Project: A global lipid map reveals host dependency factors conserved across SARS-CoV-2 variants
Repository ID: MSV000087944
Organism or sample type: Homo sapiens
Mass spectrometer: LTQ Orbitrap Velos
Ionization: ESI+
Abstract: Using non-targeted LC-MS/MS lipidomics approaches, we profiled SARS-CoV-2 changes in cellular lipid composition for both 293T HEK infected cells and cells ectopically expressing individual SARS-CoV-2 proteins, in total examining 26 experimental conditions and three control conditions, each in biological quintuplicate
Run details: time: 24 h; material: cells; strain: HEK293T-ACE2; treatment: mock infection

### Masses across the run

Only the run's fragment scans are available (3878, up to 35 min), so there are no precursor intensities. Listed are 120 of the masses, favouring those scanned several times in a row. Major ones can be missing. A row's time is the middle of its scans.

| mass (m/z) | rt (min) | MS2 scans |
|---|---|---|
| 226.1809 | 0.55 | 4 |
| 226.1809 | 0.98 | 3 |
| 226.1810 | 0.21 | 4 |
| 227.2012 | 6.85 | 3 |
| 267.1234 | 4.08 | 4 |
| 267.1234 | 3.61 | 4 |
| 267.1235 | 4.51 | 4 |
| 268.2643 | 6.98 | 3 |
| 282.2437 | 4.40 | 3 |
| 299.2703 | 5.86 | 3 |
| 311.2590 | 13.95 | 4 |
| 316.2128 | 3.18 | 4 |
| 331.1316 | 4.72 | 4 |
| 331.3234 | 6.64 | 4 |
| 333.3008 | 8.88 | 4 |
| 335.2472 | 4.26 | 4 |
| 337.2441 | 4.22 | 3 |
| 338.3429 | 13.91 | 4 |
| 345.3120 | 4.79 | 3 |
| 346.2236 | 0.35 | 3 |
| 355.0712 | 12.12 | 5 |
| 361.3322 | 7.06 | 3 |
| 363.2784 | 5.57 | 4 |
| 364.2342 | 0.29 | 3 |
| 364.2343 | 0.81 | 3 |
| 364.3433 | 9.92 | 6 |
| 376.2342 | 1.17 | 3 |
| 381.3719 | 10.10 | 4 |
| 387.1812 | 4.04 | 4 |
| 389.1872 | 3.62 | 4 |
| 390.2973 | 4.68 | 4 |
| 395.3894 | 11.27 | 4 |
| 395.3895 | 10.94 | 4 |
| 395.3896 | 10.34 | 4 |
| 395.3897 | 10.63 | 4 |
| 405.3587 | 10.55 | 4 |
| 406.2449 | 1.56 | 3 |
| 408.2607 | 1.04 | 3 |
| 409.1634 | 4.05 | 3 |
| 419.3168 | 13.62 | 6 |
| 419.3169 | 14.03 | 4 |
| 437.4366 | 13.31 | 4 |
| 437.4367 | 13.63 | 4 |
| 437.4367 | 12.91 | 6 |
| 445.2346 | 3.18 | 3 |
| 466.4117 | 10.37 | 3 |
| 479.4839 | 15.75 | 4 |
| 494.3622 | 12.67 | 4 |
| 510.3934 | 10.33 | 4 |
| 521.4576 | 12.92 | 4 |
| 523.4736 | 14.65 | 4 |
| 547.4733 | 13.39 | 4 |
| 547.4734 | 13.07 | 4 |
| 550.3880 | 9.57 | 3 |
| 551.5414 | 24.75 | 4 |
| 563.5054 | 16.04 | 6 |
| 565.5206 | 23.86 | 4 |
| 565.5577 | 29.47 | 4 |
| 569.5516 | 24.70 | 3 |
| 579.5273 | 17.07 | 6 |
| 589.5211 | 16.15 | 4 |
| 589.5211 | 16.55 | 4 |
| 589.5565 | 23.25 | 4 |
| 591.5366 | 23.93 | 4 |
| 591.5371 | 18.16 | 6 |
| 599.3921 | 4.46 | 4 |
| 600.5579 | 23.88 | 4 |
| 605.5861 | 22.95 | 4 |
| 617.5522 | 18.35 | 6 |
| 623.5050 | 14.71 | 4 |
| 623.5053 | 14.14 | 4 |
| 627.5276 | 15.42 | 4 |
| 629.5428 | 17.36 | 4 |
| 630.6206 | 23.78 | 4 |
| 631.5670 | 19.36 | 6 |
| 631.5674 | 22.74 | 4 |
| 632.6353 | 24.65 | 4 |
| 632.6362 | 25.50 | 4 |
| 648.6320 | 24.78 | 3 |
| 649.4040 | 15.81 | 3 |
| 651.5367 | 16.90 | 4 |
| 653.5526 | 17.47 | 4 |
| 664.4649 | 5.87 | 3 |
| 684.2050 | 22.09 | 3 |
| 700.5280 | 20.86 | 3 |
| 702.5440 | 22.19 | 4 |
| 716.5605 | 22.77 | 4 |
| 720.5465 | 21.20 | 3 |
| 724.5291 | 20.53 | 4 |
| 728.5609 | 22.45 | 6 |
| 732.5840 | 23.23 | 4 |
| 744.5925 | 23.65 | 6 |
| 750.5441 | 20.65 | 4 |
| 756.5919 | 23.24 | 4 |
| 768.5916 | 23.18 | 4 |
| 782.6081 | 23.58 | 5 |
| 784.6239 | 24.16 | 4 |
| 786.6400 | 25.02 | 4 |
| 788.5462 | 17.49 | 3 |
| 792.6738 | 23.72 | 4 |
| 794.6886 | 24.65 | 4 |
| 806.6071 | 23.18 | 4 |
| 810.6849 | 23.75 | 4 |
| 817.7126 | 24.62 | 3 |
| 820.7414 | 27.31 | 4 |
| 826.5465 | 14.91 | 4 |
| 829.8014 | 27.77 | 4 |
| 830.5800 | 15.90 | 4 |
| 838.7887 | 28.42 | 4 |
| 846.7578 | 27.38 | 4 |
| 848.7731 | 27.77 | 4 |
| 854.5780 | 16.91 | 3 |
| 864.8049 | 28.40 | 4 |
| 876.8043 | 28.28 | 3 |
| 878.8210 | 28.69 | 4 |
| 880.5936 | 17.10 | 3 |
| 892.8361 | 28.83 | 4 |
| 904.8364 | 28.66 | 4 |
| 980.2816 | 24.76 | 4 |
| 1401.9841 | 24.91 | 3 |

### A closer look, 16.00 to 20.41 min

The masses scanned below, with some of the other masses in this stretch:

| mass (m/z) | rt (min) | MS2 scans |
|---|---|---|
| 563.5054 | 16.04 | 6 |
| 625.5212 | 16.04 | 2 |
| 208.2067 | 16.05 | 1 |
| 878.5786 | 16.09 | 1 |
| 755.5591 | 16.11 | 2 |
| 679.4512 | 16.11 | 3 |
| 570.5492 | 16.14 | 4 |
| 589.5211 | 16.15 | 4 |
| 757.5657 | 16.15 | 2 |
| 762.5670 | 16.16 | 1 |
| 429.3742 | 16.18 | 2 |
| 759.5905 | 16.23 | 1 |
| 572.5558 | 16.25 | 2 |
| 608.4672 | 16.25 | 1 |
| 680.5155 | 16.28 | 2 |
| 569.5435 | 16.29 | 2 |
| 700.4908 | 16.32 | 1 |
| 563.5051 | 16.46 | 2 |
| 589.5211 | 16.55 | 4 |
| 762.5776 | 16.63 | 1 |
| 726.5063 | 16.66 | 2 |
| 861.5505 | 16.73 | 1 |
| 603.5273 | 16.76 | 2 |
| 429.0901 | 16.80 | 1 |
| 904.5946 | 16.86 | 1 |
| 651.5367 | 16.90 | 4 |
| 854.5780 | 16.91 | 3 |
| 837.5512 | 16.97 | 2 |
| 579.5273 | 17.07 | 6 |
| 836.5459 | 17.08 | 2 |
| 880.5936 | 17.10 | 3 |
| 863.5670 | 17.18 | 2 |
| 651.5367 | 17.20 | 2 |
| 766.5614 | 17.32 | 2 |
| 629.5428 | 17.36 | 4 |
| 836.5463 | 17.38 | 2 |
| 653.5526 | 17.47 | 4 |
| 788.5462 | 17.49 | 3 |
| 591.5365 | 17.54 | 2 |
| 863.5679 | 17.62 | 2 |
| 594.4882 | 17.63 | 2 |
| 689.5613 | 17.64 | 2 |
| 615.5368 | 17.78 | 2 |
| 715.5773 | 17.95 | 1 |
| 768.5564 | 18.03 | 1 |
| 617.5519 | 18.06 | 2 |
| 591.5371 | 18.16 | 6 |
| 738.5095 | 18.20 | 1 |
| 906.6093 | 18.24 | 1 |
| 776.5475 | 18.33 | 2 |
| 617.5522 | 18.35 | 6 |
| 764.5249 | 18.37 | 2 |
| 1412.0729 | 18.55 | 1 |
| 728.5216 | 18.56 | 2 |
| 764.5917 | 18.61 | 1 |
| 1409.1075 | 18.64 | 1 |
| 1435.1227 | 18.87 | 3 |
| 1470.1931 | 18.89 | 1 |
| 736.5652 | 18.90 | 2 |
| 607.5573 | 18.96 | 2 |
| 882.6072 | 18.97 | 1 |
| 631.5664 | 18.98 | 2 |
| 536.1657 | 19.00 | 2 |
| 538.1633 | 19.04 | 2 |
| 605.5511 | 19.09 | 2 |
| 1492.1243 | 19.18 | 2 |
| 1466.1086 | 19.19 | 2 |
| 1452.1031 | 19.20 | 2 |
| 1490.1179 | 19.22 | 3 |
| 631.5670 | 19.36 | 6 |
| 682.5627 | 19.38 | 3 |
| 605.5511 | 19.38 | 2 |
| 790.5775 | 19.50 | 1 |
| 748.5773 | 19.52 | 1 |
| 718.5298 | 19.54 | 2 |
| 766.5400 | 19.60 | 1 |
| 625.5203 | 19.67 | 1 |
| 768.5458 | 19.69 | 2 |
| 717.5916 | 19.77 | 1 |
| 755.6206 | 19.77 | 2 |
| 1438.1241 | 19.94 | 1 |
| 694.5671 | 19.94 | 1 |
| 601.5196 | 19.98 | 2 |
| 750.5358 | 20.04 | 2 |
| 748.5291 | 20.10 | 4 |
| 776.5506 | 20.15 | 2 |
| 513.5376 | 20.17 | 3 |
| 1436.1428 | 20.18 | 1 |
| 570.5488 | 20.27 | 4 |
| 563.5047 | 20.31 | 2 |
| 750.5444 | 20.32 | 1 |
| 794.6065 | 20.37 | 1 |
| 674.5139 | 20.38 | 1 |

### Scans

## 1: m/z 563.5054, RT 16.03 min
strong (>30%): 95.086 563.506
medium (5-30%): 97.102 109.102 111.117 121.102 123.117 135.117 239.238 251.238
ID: Best ion formula, uncertain: C36H67O4+.
Assigned peaks:
- 563.506 C36H67O4+ (precursor)
- 251.238 C17H31O+
- 239.238 C16H31O+
- 135.117 C10H15+
- 123.117 C9H15+
- 121.102 C9H13+
- 111.117 C8H15+
- 109.102 C8H13+
- 97.102 C7H13+
- 95.086 C7H11+

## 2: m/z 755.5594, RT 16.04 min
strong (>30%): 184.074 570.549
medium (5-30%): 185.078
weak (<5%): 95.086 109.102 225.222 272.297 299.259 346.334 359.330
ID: Candidate ion formulas, none certain: C45H75N2O7+, score 0.23. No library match.

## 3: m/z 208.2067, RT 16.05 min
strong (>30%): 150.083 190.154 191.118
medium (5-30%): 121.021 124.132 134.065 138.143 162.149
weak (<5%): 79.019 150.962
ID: Best ion formula, uncertain: C14H26N+. Some main peaks are unassigned, so the spectrum may be mixed.

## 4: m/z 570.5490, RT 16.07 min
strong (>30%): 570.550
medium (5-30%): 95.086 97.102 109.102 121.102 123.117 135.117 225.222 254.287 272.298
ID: Fragments with one fitting formula: 135.117 C10H15+, 123.117 C9H15+, 121.102 C9H13+, 109.102 C8H13+, 97.102 C7H13+, 95.086 C7H11+. Formula: undetermined. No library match.

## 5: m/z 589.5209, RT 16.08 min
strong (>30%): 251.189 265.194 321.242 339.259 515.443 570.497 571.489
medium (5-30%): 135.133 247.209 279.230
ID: Composition C38H69O4+; not identified further. This scan alone may not settle the call. Some main peaks are unassigned, so the spectrum may be mixed.

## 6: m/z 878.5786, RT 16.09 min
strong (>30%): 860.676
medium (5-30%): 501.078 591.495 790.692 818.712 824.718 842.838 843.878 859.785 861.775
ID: Best ion formula, uncertain: C45H85NO13P+. Some main peaks are unassigned, so the spectrum may be mixed.

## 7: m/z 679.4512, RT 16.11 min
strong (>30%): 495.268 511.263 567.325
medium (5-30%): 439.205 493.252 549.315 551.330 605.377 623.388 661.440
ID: C42H64O5P+; most likely C42H63O5P as [M+H]+. No structure assigned. This scan alone may not settle the call.
Assigned peaks:
- 661.440 C42H62O4P+
- 623.388 C38H56O5P+
- 605.377 C38H54O4P+
- 567.325 C34H48O5P+
- 551.330 C34H48O4P+
- 549.315 C34H46O4P+
- 511.263 C30H40O5P+
- 495.268 C30H40O4P+
- 493.252 C30H38O4P+
- 439.205 C26H32O4P+
Ranked candidates for C42H63O5P [M+H]+:
- 11% CC(C)(C)c1ccc(OP(=O)(Oc2ccc(C(C)(C)C)cc2C(C)(C)C)Oc2ccc(C(C)(C)CO)cc2C(C)(C)C)c(C(C)(C)C)c1 (in silico)
- 89% something else

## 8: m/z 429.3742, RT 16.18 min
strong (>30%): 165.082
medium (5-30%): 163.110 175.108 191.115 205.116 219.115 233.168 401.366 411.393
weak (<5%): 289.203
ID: Composition C29H49O2+; not identified further. This scan alone may not settle the call. Some main peaks are unassigned, so the spectrum may be mixed.

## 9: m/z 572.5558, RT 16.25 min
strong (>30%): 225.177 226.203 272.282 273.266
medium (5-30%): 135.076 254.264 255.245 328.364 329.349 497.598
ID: Formula: undetermined. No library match.

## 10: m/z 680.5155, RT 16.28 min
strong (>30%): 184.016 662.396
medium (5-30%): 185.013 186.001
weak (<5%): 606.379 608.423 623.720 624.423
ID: Best ion formula, uncertain: C36H73NO8P+. What was isolated is the M+2 isotope of that ion.

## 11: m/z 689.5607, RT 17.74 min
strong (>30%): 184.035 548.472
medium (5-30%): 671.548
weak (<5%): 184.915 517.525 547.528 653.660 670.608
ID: Best ion formula, uncertain: C38H78N2O6P+. This scan alone may not settle the call.

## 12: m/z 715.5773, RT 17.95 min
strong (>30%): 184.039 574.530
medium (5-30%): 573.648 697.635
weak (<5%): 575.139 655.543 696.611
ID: Best ion formula, uncertain: C40H80N2O6P+. This scan alone may not settle the call.

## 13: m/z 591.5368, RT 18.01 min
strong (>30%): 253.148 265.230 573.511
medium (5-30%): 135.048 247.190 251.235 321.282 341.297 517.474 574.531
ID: Best ion formula, uncertain: C38H71O4+. This scan alone may not settle the call. Some main peaks are unassigned, so the spectrum may be mixed.

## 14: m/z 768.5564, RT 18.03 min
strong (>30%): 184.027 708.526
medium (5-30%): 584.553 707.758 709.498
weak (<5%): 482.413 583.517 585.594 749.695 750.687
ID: Best ion formula, uncertain: C43H79NO8P+. This scan alone may not settle the call.

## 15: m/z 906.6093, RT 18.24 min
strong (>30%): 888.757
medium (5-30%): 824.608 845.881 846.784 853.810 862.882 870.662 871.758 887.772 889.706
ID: Best ion formula, uncertain: C47H89NO13P+. Some main peaks are unassigned, so the spectrum may be mixed.

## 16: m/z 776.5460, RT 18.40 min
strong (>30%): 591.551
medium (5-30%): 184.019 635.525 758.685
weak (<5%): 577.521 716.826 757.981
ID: Best ion formula, uncertain: C41H79NO10P+. Class: Glycerophospholipids.
Assigned peaks:
- 635.525 C39H71O6+
- 591.551 C35H76O4P+

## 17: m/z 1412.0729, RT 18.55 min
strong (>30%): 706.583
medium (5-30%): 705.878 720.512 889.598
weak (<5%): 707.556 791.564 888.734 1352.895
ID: Best ion formula, uncertain: C76H153N2O16P2+. Another ion of the same compound would help confirm this. Some main peaks are unassigned, so the spectrum may be mixed.

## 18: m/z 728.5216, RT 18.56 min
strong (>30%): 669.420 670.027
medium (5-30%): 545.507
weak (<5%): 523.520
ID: Composition C38H76NNaO8P+; not identified further. This scan alone may not settle the call. Some main peaks are unassigned, so the spectrum may be mixed.

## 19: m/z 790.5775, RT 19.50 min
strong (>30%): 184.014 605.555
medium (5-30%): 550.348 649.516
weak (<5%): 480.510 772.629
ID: Probably PC O-38:7, C46H80NO7P, as [M+H]+. This scan alone may not settle the call.

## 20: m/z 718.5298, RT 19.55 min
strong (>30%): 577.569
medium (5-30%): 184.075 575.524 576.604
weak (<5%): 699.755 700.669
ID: Best ion formula, uncertain: C39H75NO8P+. What was isolated is the M+2 isotope of that ion.

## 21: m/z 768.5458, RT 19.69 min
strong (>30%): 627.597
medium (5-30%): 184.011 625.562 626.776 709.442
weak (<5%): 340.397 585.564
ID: A weak lead: PE 38:5, C43H76NO8P, [M+H]+. What was isolated is the M+2 isotope of that ion.

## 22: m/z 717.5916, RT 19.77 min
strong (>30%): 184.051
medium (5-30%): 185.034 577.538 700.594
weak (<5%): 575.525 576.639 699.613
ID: Probably SM 35:1;O2, C40H81N2O6P, as [M+H]+. This scan alone may not settle the call.

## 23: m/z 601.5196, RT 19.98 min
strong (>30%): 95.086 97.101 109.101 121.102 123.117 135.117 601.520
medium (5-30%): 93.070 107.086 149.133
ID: C39H69O4+; most likely C39H70O5 as [M+H-H2O]+. No structure assigned.
Assigned peaks:
- 601.520 C39H69O4+ (precursor)
- 149.133 C11H17+
- 135.117 C10H15+
- 123.117 C9H15+
- 121.102 C9H13+
- 109.101 C8H13+
- 107.086 C8H11+
- 97.101 C7H13+
- 95.086 C7H11+
- 93.070 C7H9+

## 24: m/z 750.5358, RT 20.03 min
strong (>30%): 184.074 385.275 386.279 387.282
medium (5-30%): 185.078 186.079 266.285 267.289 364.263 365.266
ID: Formula: undetermined. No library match.

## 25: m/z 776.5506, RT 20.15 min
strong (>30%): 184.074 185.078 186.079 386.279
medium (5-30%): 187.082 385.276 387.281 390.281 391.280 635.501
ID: A weak lead: PE 40:6, C45H78NO8P, [M+H-H2O]+. What was isolated is the M+2 isotope of that ion.

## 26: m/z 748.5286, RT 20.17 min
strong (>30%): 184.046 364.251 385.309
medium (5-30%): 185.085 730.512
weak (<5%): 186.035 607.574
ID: A weak lead: PE 38:5, C43H76NO8P, [M+H-H2O]+.
Assigned peaks:
- 364.251 C21H34NO4+

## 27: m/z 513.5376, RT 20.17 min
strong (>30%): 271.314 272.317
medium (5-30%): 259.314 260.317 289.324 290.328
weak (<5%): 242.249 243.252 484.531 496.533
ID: Reads as inorganic or metal-containing ion. This scan alone may not settle the call.

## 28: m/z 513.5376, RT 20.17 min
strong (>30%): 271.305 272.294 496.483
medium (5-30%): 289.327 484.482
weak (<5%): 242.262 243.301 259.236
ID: Reads as inorganic or metal-containing ion. This scan alone may not settle the call.

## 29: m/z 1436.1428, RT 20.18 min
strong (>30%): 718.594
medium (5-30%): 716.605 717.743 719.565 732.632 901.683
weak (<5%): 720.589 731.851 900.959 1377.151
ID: Best ion formula, uncertain: C80H161N2O14P2+. Another ion of the same compound would help confirm this. Some main peaks are unassigned, so the spectrum may be mixed.

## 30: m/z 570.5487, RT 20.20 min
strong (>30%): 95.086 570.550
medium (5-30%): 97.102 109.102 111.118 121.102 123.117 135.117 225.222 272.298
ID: Best ion formula, uncertain: C35H72NO4+. This scan alone may not settle the call.
Assigned peaks:
- 570.550 C35H72NO4+ (precursor)
- 225.222 C15H29O+
- 135.117 C10H15+
- 123.117 C9H15+
- 121.102 C9H13+
- 111.118 C8H15+
- 109.102 C8H13+
- 97.102 C7H13+
- 95.086 C7H11+

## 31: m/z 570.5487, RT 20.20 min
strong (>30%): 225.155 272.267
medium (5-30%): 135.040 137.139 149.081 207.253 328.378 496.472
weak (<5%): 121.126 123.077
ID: Best ion formula, uncertain: C35H72NO4+. This scan alone may not settle the call. Some main peaks are unassigned, so the spectrum may be mixed.

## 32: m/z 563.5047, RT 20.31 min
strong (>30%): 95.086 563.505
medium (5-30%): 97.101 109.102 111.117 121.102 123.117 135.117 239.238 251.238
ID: Composition C36H67O4+; not identified further. Class: Glycerolipids.
Assigned peaks:
- 563.505 C36H67O4+ (precursor)
- 251.238 C17H31O+
- 239.238 C16H31O+
- 135.117 C10H15+
- 123.117 C9H15+
- 121.102 C9H13+
- 111.117 C8H15+
- 109.102 C8H13+
- 97.101 C7H13+
- 95.086 C7H11+

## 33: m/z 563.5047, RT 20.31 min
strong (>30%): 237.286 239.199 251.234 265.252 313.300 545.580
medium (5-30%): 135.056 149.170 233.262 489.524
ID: Composition C36H67O4+; not identified further. This scan alone may not settle the call. Some main peaks are unassigned, so the spectrum may be mixed.

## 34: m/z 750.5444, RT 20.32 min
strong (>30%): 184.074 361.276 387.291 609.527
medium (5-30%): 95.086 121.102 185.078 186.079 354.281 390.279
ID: Composition C43H77NO7P+; not identified further. Class: Glycerophospholipids.
Assigned peaks:
- 609.527 C41H69O3+
- 390.279 C20H41NO4P+
- 387.291 C25H39O3+
- 361.276 C23H37O3+
- 354.281 C24H36NO+
- 184.074 C5H15NO4P+
- 121.102 C9H13+
- 95.086 C7H11+

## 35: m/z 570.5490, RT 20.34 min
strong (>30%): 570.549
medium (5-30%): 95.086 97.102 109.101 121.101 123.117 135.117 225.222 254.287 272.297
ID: Best ion formula, uncertain: C35H72NO4+. This scan alone may not settle the call.
Assigned peaks:
- 570.549 C35H72NO4+ (precursor)
- 225.222 C15H29O+
- 135.117 C10H15+
- 123.117 C9H15+
- 121.101 C9H13+
- 109.101 C8H13+
- 97.102 C7H13+
- 95.086 C7H11+

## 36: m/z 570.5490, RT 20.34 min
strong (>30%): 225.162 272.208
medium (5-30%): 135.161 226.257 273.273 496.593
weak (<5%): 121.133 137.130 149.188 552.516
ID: Best ion formula, uncertain: C35H72NO4+. This scan alone may not settle the call. Some main peaks are unassigned, so the spectrum may be mixed.

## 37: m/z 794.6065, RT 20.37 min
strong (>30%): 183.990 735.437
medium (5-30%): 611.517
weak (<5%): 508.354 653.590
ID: Best ion formula, uncertain: C46H85NO7P+. This scan alone may not settle the call. Some main peaks are unassigned, so the spectrum may be mixed.

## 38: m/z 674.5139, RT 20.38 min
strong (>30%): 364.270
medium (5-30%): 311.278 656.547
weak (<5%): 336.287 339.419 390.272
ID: Best ion formula, uncertain: C37H73NO7P+. This scan alone may not settle the call.

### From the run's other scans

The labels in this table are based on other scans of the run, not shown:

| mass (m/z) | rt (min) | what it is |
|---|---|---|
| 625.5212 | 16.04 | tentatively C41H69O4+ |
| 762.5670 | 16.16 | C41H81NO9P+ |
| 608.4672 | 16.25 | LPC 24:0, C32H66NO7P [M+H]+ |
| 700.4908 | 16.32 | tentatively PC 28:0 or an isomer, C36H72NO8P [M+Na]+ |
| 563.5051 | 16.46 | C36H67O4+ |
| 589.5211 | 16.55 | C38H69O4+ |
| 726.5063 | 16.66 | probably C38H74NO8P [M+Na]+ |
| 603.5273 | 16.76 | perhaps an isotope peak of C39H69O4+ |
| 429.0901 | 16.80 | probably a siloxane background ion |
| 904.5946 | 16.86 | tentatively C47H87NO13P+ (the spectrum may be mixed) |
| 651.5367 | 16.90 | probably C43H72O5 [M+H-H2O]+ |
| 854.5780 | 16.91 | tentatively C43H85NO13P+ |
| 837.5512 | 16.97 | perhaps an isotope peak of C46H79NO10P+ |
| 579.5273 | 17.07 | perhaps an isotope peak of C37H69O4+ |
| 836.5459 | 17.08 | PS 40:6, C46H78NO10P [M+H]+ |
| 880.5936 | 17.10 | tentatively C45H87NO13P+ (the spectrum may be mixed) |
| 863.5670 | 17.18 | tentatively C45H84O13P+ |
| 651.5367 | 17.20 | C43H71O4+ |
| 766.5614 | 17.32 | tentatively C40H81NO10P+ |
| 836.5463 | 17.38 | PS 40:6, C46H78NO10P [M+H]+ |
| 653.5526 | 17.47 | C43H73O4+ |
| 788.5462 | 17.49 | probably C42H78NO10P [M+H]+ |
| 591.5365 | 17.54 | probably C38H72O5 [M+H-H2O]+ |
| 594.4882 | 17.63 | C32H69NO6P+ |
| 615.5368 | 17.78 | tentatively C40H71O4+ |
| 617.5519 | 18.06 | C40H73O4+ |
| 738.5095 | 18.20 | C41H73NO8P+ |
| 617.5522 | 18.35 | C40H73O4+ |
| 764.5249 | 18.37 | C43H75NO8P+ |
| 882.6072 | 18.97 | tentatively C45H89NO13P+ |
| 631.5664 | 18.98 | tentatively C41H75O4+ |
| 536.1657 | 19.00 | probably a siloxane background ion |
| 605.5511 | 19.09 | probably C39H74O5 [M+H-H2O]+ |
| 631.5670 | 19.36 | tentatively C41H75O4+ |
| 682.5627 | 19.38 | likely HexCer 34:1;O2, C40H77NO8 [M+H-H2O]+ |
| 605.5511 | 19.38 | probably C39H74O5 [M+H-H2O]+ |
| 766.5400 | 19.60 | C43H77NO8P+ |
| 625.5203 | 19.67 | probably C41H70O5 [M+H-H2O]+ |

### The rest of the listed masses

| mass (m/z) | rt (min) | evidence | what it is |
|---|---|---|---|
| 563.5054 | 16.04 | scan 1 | tentatively C36H67O4+ |
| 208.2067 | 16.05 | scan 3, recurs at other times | tentatively C14H26N+ (the spectrum may be mixed) (perhaps background, or a peak's tail) |
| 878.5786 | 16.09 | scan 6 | tentatively C45H85NO13P+ (the spectrum may be mixed) |
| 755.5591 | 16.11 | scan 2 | unknown |
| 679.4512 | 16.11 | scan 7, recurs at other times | probably C42H63O5P [M+H]+ (perhaps background, or a peak's tail) |
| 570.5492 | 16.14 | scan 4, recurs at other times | unknown (perhaps background, or a peak's tail) |
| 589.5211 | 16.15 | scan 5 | probably C38H69O4+ (the spectrum may be mixed) |
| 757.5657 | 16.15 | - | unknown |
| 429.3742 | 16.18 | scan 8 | probably C29H49O2+ (the spectrum may be mixed) |
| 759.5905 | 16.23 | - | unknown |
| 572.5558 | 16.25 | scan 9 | unknown |
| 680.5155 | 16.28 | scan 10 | perhaps an isotope peak of C36H73NO8P+ |
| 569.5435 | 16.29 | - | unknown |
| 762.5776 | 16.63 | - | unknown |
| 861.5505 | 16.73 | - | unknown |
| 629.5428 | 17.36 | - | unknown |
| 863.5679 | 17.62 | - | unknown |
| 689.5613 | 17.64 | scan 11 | tentatively C38H78N2O6P+ |
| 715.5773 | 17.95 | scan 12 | tentatively C40H80N2O6P+ |
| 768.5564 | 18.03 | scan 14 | tentatively C43H79NO8P+ |
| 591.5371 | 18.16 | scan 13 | tentatively C38H71O4+ (the spectrum may be mixed) |
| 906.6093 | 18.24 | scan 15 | tentatively C47H89NO13P+ (the spectrum may be mixed) |
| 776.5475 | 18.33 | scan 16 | tentatively C41H79NO10P+ |
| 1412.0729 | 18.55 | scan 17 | tentatively C76H153N2O16P2+ (the spectrum may be mixed) |
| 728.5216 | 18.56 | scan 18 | probably C38H76NNaO8P+ (the spectrum may be mixed) |
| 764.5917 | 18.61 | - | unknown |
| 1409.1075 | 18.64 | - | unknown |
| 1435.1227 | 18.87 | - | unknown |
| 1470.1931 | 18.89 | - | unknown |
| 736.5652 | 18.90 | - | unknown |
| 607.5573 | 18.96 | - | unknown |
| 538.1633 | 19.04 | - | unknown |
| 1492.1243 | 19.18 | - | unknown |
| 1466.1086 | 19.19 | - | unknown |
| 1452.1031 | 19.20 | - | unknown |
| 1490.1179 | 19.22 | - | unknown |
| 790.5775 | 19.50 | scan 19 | likely PC O-38:7, C46H80NO7P [M+H]+ |
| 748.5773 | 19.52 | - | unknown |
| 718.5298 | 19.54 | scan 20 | perhaps an isotope peak of C39H75NO8P+ |
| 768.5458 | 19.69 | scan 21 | perhaps an isotope peak of C43H77NO8P+ |
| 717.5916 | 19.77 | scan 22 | likely SM 35:1;O2, C40H81N2O6P [M+H]+ |
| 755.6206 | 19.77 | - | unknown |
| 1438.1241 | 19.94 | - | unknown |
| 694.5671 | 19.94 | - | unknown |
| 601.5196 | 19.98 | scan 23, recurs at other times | probably C39H70O5 [M+H-H2O]+ (perhaps background, or a peak's tail) |
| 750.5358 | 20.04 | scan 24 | unknown |
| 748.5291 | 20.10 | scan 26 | tentatively PE 38:5, C43H76NO8P [M+H-H2O]+ |
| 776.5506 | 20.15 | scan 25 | perhaps an isotope peak of C45H77NO7P+ |
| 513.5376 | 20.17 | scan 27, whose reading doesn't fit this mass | unknown |
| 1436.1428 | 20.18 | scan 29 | tentatively C80H161N2O14P2+ (the spectrum may be mixed) |
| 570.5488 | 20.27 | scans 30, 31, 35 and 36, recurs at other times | tentatively C35H72NO4+ (perhaps background, or a peak's tail) |
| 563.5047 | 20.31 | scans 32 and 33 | C36H67O4+ |
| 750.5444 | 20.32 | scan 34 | C43H77NO7P+ |
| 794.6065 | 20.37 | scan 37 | tentatively C46H85NO7P+ (the spectrum may be mixed) |
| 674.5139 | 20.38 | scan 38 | tentatively C37H73NO7P+ |